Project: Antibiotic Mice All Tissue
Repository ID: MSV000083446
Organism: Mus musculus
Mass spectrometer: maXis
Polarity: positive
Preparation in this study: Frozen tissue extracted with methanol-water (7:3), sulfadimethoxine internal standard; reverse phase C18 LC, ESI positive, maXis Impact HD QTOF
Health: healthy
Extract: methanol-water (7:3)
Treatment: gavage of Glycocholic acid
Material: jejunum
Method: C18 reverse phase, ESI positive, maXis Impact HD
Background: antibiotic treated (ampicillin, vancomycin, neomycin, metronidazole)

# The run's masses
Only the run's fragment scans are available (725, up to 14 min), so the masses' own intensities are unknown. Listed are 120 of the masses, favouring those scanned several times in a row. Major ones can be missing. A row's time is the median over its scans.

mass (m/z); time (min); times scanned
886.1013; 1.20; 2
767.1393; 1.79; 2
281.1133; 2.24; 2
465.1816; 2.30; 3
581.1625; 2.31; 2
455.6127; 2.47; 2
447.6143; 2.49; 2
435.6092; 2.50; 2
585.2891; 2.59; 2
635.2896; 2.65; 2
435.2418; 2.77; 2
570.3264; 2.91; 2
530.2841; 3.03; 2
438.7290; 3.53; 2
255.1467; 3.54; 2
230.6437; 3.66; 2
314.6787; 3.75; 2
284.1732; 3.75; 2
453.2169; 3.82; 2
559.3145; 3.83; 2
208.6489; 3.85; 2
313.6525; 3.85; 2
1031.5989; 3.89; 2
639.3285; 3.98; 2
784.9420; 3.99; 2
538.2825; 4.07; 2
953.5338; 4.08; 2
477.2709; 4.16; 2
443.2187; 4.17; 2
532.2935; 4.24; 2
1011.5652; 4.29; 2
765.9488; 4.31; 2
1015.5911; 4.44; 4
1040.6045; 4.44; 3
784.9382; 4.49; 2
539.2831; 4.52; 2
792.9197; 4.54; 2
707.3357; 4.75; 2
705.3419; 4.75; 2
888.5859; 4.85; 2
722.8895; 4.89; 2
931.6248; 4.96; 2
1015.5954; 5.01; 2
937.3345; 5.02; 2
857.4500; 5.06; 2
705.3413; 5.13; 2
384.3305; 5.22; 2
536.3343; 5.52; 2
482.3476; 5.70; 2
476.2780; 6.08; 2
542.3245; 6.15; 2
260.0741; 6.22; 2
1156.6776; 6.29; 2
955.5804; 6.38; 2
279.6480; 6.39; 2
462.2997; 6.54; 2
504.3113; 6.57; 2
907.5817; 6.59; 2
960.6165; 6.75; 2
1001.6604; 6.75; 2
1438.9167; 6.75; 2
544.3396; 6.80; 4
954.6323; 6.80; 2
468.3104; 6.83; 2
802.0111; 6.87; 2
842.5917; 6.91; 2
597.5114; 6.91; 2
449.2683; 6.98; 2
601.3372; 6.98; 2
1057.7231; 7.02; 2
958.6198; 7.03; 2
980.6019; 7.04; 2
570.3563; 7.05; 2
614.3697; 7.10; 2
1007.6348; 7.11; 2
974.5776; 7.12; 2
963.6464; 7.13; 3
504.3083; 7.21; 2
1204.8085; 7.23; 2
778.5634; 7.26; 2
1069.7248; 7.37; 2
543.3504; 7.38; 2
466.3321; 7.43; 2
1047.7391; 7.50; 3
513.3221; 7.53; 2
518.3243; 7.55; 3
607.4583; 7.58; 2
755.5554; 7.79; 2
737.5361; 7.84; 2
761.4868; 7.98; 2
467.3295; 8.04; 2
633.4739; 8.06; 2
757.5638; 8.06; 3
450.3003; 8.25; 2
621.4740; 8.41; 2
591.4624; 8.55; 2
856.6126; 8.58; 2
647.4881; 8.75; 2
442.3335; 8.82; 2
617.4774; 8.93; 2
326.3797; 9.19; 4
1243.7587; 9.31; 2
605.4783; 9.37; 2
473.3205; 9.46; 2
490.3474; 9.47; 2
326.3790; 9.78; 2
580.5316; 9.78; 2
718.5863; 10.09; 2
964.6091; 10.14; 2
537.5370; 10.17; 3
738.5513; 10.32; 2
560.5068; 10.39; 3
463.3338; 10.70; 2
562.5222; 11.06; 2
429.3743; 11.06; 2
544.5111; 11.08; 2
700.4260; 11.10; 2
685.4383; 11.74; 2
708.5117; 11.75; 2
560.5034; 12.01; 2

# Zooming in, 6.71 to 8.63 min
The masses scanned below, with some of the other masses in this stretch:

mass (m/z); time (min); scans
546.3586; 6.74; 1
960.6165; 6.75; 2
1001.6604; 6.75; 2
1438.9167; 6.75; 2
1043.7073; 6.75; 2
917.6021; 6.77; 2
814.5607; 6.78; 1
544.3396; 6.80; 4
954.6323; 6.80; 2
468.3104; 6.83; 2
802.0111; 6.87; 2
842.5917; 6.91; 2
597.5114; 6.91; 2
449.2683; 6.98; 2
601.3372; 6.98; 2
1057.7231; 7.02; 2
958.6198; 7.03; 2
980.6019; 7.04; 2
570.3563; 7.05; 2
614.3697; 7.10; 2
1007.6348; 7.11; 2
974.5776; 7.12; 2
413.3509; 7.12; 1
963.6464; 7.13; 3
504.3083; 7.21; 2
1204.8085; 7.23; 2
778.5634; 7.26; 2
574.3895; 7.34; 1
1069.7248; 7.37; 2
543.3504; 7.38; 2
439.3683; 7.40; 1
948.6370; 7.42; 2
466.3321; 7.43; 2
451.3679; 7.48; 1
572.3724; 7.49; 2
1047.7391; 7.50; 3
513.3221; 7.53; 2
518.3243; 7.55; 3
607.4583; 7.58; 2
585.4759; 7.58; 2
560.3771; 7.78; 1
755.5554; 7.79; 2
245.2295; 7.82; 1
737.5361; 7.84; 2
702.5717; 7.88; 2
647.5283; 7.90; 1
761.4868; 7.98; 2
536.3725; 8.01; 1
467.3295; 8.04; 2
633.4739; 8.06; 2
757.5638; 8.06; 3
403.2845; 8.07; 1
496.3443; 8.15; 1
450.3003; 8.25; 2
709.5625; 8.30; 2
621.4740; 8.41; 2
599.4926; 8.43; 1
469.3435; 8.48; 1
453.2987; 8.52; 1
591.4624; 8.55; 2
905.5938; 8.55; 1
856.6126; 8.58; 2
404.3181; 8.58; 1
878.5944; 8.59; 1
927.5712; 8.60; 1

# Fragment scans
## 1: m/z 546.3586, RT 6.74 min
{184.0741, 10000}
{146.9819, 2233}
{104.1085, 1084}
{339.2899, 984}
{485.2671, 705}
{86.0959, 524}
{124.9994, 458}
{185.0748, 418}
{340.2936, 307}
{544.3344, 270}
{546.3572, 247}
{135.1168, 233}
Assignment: Likely the lipid LPC 20:3 (C28H52NO7P, [M+H]+).
Peak assignments:
  86.0959 C5H12N+
  104.1085 C5H14NO+
  124.9994 C2H6O4P+
  184.0741 C5H15NO4P+
  339.2899 C21H39O3+
  546.3572 C28H53NO7P+ precursor

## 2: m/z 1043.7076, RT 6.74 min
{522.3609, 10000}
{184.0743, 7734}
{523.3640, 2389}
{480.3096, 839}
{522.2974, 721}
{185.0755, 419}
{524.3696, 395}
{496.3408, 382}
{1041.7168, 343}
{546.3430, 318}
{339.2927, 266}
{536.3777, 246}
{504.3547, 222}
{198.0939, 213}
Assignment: The ion is C52H105N2O14P2+. Much of the strong signal is not assigned to this ion.

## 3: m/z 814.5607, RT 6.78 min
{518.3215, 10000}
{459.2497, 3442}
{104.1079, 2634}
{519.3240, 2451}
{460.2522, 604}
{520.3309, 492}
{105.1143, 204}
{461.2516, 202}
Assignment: Ion formula probably C44H81NO10P+. This scan alone may not settle the call.
Peak assignments:
  104.1079 C5H14NO+
  459.2497 C23H40O7P+
  518.3215 C26H49NO7P+

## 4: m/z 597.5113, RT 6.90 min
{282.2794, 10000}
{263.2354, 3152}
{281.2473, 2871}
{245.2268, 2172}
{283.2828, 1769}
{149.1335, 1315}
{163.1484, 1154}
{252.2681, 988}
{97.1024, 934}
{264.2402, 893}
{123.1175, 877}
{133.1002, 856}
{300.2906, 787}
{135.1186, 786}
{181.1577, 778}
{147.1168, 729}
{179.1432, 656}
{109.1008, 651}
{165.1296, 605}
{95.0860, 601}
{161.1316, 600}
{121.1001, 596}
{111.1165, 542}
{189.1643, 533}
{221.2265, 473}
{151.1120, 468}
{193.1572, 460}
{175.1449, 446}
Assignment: The ion is C36H69O6+. Much of the strong signal is not assigned to this ion.

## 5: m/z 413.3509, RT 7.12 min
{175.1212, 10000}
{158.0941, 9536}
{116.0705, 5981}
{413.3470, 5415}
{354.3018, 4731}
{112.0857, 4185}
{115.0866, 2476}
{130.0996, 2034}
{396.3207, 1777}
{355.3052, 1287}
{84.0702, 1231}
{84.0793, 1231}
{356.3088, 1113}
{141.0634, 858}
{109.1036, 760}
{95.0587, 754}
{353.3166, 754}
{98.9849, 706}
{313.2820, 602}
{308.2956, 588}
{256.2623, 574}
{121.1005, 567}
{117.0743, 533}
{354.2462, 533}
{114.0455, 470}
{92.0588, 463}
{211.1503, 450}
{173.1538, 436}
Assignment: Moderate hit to C16:0 N-Acyl Arginine, CCCCCCCCCCCCCCCC(=O)NC(CCCN=C(N)N)C(=O)O; C22H44N4O3 as [M+H]+. The formula is firmer than the structure. Chain, branch and double-bond positions are not determined.
Peak assignments:
  112.0857 C5H10N3+
  115.0866 C5H11N2O+
  116.0705 C5H10NO2+
  256.2623 C16H34NO+ (C6H11N3O2 lost)
  308.2956 C20H38NO+ (C2H7N3O2 lost)
  353.3166 C21H41N2O2+ (CH4N2O lost)
  354.3018 C21H40NO3+ (CH5N3 lost)
  396.3207 C22H42N3O3+ (NH3 lost)
  413.3470 C22H45N4O3+ precursor

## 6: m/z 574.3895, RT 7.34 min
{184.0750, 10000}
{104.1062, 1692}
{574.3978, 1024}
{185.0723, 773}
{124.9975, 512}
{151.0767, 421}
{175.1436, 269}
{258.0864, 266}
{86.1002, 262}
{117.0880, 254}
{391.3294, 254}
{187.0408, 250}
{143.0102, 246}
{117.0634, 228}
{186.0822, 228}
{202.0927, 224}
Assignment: [M+H]+ of LPC 22:3, C30H56NO7P (rule-based lipid annotation).
Peak assignments:
  104.1062 C5H14NO+
  151.0767 C9H11O2+

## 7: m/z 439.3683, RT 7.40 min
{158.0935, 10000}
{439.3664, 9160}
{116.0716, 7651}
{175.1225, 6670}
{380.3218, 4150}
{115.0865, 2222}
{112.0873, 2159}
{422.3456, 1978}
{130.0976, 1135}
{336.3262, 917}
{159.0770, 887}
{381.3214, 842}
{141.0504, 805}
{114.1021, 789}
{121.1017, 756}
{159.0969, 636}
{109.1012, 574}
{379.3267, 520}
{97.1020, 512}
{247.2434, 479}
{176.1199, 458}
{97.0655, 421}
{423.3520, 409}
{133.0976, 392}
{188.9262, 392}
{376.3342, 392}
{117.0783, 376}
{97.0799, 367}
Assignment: Likely the lipid FA 18:1 amide of arginine (C24H46N4O3, [M+H]+).
Peak assignments:
  97.0655 C6H9O+
  97.1020 C7H13+
  109.1012 C8H13+
  112.0873 C5H10N3+
  114.1021 C5H12N3+
  115.0865 C5H11N2O+
  116.0716 C5H10NO2+
  121.1017 C9H13+
  130.0976 C5H12N3O+
  158.0935 C6H12N3O2+
  159.0770 C6H11N2O3+
  175.1225 C11H15N2+
  176.1199 C10H14N3+
  247.2434 C18H31+ (C6H16N4O3 lost)
  336.3262 C22H42NO+ (C2H5N3O2 lost)
  381.3214 C21H41N4O2+ (C3H6O lost)
  439.3664 C24H47N4O3+ precursor

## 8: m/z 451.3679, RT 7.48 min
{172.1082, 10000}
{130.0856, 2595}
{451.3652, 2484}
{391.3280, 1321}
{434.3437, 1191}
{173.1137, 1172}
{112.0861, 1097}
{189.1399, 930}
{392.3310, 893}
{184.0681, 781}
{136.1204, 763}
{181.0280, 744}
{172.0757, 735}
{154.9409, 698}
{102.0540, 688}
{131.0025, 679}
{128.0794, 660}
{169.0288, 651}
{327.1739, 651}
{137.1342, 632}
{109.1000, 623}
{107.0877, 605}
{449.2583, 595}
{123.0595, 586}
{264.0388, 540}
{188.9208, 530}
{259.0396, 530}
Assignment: Losses from the precursor: NH3 to 434.3437. Low-mass fragments fit 137.1342 C10H17+, 107.0877 C8H11+, 102.0540 C4H8NO2+.

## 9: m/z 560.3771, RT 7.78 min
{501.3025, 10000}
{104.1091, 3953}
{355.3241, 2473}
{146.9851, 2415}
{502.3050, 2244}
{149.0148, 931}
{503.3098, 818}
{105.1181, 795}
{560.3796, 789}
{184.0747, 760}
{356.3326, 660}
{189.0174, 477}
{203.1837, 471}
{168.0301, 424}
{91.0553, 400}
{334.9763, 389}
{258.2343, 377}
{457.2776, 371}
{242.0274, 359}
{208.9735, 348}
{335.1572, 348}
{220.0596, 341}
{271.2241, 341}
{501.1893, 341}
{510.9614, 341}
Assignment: Tentatively the lipid LPC 19:0 (C27H56NO7P, [M+Na]+).
Peak assignments:
  91.0553 C7H7+
  104.1091 C5H14NO+
  146.9851 C4H4O4P+
  168.0301 C7H6NO4+
  355.3241 C22H43O3+
  501.3025 C24H47NaO7P+ (C3H9N lost)

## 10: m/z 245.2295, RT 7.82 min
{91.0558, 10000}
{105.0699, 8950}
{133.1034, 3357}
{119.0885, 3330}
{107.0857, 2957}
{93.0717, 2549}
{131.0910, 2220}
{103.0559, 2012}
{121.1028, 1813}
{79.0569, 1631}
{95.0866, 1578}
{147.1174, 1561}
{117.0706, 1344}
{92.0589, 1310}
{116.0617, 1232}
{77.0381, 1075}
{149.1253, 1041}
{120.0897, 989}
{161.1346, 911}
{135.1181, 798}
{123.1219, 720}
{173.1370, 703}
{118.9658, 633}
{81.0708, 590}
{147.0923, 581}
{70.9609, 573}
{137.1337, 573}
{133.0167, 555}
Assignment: The ion is C18H29+. May be an in-source fragment.
Peak assignments:
  77.0381 C6H5+ (C12H24 lost)
  81.0708 C6H9+ (C12H20 lost)
  91.0558 C7H7+ (C11H22 lost)
  93.0717 C7H9+ (C11H20 lost)
  95.0866 C7H11+ (C11H18 lost)
  103.0559 C8H7+ (C10H22 lost)
  105.0699 C8H9+ (C10H20 lost)
  107.0857 C8H11+ (C10H18 lost)
  117.0706 C9H9+ (C9H20 lost)
  121.1028 C9H13+ (C9H16 lost)
  133.1034 C10H13+ (C8H16 lost)
  135.1181 C10H15+ (C8H14 lost)
  137.1337 C10H17+ (C8H12 lost)
  147.1174 C11H15+ (C7H14 lost)
  161.1346 C12H17+ (C6H12 lost)

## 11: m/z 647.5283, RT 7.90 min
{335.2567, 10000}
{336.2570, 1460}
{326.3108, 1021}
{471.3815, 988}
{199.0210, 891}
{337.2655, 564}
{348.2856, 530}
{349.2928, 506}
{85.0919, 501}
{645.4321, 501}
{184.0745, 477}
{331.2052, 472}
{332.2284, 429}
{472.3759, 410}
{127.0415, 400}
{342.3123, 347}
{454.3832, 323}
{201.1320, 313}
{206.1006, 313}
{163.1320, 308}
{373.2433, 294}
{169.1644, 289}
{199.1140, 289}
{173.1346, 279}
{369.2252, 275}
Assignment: The ion is C38H72NaO6+.
Peak assignments:
  199.0210 C6H8NaO6+
  471.3815 C29H52NaO3+ (C9H20O3 lost)

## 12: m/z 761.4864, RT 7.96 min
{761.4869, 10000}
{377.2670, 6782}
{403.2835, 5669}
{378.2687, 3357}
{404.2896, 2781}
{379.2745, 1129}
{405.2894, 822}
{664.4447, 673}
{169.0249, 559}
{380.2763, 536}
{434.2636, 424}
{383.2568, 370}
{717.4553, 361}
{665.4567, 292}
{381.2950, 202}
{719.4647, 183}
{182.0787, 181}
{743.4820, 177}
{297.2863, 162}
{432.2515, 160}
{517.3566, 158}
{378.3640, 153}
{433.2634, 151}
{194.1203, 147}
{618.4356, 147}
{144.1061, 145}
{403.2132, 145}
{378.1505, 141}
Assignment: Ion formula probably C42H66N4NaO7+. This ion alone may not settle the call.

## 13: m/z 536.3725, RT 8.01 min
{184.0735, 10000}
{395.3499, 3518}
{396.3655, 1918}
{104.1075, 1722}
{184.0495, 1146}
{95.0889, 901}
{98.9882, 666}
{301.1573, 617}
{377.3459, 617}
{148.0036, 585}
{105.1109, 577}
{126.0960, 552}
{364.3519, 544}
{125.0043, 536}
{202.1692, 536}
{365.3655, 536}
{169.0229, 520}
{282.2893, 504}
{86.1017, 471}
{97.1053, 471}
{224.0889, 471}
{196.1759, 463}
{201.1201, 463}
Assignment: The ion is C27H55NO7P+. Likely class: Glycerophospholipids.
Peak assignments:
  104.1075 C5H14NO+
  184.0735 C5H15NO4P+
  377.3459 C25H45O2+
  395.3499 C25H47O3+ (C2H8NO4P lost)

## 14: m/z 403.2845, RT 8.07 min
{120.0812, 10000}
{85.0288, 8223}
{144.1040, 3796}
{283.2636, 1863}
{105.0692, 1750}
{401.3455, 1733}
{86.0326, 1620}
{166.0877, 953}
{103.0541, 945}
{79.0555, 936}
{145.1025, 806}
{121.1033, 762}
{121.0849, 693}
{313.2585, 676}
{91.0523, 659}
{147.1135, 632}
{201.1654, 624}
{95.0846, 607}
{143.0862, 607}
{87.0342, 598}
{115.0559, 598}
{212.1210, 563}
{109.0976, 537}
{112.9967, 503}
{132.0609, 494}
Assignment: Low-mass fragments fit 144.1040 C7H14NO2+, 121.1033 C9H13+, 79.0555 C6H7+.

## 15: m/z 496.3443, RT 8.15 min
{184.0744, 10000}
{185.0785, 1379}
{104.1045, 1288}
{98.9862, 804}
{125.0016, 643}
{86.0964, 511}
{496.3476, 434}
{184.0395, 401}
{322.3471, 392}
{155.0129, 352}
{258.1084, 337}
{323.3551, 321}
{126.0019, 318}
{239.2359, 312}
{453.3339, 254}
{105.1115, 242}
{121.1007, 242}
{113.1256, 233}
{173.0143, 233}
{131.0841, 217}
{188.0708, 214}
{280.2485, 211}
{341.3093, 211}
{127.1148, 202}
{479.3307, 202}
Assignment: The ion is C24H51NO7P+. Likely class: Glycerophospholipids.
Peak assignments:
  86.0964 C5H12N+
  98.9862 H4O4P+
  125.0016 C2H6O4P+

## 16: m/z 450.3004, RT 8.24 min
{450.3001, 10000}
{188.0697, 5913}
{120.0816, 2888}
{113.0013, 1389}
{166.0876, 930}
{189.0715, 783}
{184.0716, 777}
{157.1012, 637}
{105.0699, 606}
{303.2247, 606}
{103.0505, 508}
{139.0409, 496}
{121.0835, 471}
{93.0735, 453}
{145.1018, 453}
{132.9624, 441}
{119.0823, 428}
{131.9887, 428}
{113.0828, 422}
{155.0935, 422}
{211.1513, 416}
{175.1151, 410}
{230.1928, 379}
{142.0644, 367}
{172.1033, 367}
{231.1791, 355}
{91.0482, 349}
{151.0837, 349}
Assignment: Likely formula C27H41NO3 ([M+Na]+, ion C27H41NNaO3+). Likely class: Carboxylic acids and derivatives. This ion alone may not settle the call.
Peak assignments:
  105.0699 C8H9+
  120.0816 C8H10N+
  139.0409 C7H7O3+
  145.1018 C11H13+
  157.1012 C12H13+
  166.0876 C9H12NO2+
  230.1928 C16H24N+
  450.3001 C27H41NNaO3+ precursor

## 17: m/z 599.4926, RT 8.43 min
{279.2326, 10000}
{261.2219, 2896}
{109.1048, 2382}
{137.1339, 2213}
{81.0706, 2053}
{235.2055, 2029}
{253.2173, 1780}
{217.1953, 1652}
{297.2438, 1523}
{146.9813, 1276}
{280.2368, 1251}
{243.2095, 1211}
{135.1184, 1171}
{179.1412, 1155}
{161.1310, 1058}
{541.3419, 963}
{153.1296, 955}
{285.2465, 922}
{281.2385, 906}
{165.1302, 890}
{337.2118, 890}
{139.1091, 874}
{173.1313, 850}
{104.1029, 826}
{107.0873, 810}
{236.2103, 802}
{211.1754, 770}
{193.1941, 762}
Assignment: Ion formula probably C35H67O7+.
Peak assignments:
  81.0706 C6H9+
  107.0873 C8H11+
  135.1184 C10H15+
  137.1339 C10H17+
  153.1296 C10H17O+
  173.1313 C13H17+
  193.1941 C14H25+
  217.1953 C16H25+
  235.2055 C16H27O+
  243.2095 C18H27+
  253.2173 C16H29O2+
  261.2219 C18H29O+
  279.2326 C18H31O2+
  285.2465 C17H33O3+
  297.2438 C18H33O3+

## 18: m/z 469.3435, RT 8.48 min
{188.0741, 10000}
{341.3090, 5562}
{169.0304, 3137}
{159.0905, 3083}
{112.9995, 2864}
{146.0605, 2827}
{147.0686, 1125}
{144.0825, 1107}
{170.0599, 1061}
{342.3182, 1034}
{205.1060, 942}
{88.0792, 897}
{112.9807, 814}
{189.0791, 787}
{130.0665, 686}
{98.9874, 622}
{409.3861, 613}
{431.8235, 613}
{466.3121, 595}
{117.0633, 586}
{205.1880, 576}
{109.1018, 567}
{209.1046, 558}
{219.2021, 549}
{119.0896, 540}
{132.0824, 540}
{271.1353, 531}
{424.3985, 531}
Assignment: The ion is C29H45N2O3+.
Peak assignments:
  109.1018 C8H13+
  112.9995 C3HN2O3+
  130.0665 C9H8N+
  132.0824 C9H10N+
  144.0825 C10H10N+
  146.0605 C9H8NO+
  159.0905 C10H11N2+
  170.0599 C11H8NO+
  271.1353 C17H19O3+ (C12H26N2 lost)
  342.3182 C24H40N+ (C5H5NO3 lost)

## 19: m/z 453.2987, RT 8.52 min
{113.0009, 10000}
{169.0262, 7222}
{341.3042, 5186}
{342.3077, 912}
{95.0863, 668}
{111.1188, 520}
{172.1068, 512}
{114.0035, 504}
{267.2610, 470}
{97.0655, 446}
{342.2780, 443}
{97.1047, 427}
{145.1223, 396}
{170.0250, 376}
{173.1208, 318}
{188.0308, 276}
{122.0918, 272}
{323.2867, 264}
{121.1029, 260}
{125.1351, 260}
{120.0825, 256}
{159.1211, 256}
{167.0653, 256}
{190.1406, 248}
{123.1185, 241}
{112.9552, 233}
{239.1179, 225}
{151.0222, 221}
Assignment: [M+H]+ of C22H45O7P; a weak lead is CCCCCCCCCCCCCCCCCC(=O)OCC(O)COP(=O)(O)OC or something close to it.
Peak assignments:
  95.0863 C7H11+
  97.0655 C6H9O+
  111.1188 C8H15+
  113.0009 CH6O4P+
  169.0262 C4H10O5P+
  341.3042 C21H41O3+ (CH5O4P lost)

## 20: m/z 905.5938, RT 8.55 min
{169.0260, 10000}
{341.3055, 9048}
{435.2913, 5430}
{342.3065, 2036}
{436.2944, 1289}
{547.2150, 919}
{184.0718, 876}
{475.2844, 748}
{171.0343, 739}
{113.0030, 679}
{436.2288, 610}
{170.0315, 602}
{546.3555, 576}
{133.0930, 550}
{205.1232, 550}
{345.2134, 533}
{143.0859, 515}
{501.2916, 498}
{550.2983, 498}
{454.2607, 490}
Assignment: The ion is C44H91O14P2+.
Peak assignments:
  143.0859 C11H11+
  169.0260 C4H10O5P+
  171.0343 C4H13O3P2+
  205.1232 C13H17O2+
  341.3055 C21H41O3+

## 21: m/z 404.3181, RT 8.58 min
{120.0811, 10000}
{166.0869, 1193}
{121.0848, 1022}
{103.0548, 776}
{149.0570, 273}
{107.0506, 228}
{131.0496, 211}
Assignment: [M+H]+, C25H41NO3, CCCCCCCCCCCCCCCC(=O)NC(Cc1ccccc1)C(=O)O, Phe-C16:0 [level 2] The isomer FA 16:0 amide of phenylalanine fits about as well.
Peak assignments:
  103.0548 C8H7+
  107.0506 C7H7O+
  120.0811 C8H10N+
  131.0496 C9H7O+
  166.0869 C9H12NO2+

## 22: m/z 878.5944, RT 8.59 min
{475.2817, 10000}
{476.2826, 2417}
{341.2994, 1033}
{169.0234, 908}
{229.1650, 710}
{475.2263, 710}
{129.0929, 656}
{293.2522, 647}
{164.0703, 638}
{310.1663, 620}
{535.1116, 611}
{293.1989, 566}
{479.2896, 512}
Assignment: Low-mass fragments fit 169.0234 C6H5N2O4+, 129.0929 C7H13O2+.

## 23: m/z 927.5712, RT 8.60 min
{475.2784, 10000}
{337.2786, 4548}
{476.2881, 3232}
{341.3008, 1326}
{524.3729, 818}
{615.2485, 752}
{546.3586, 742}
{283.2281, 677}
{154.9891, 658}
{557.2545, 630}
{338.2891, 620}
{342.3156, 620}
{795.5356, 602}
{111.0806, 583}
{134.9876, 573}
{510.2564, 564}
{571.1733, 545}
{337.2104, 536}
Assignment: Appears at about the same time as scan 19, and the two masses fit one molecule, C22H45O7P, as [M+H]+ there and [2M+Na]+ here. That would make the ion C44H90NaO14P2+.
Peak assignments:
  111.0806 C7H11O+
  557.2545 C20H47O13P2+

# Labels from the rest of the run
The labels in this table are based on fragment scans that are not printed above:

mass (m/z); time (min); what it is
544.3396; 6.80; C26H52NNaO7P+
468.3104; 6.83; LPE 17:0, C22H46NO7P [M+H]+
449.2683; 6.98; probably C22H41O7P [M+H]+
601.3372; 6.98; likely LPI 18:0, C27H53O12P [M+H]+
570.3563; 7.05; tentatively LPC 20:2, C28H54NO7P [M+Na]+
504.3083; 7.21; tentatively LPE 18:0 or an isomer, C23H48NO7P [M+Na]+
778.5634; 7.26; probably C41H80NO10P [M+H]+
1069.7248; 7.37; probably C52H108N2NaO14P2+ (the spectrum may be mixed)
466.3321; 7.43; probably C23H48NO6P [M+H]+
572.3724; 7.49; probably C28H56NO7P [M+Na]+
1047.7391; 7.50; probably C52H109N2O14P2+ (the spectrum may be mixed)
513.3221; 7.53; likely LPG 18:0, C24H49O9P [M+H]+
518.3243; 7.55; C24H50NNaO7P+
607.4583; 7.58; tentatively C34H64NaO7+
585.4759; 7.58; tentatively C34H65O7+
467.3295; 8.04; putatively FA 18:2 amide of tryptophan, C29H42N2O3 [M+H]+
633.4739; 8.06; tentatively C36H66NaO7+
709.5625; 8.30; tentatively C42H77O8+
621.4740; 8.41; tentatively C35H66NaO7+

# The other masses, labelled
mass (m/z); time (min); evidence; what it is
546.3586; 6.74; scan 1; likely LPC 20:3, C28H52NO7P [M+H]+
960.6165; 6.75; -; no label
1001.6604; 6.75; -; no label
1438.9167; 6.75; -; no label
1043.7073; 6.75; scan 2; probably C52H105N2O14P2+ (the spectrum may be mixed)
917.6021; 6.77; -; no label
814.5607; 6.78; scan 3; tentatively C44H81NO10P+
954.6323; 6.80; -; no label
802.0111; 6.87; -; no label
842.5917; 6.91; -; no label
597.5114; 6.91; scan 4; probably C36H69O6+ (the spectrum may be mixed)
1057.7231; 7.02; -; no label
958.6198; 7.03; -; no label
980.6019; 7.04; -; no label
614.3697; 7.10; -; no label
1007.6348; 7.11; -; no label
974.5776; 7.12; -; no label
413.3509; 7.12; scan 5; tentatively C16:0 N-Acyl Arginine or an isomer, C22H44N4O3 [M+H]+
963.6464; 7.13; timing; probably [2M+H]+ of the molecule that gives 504.3083 (tentatively LPE 18:0 or an isomer)
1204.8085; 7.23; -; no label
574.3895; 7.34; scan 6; LPC 22:3, C30H56NO7P [M+H]+
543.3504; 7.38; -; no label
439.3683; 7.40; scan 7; likely FA 18:1 amide of arginine, C24H46N4O3 [M+H]+
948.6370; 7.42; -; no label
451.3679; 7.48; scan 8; no label
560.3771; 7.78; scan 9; tentatively LPC 19:0, C27H56NO7P [M+Na]+
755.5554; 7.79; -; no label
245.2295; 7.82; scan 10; C18H29+
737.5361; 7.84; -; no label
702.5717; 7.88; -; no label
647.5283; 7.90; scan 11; C38H72NaO6+
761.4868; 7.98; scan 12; tentatively C42H66N4NaO7+
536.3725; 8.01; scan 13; C27H55NO7P+
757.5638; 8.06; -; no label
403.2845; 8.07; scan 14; no label
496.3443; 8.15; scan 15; C24H51NO7P+
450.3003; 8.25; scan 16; probably C27H41NO3 [M+Na]+
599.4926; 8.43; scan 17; tentatively C35H67O7+
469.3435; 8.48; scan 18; C29H45N2O3+
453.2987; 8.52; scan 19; tentatively CCCCCCCCCCCCCCCCCC(=O)OCC(O)COP(=O)(O)OC or an isomer, C22H45O7P [M+H]+
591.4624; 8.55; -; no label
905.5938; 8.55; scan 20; C44H91O14P2+
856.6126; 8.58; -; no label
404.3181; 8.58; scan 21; putatively Phe-C16:0 or an isomer, C25H41NO3 [M+H]+
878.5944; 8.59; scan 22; no label
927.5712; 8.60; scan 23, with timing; probably [2M+Na]+ of the molecule that gives 453.2987 (tentatively CCCCCCCCCCCCCCCCCC(=O)OCC(O)COP(=O)(O)OC or an isomer)

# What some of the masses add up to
- At 7.21 min, 2 masses probably come from one molecule, tentatively LPE 18:0 or an isomer (C23H48NO7P): 504.3083 [M+Na]+ and 963.6464 [2M+H]+.
- At 8.52 min, 2 masses probably come from one molecule, tentatively CCCCCCCCCCCCCCCCCC(=O)OCC(O)COP(=O)(O)OC or an isomer (C22H45O7P): 453.2987 [M+H]+ and 927.5712 [2M+Na]+.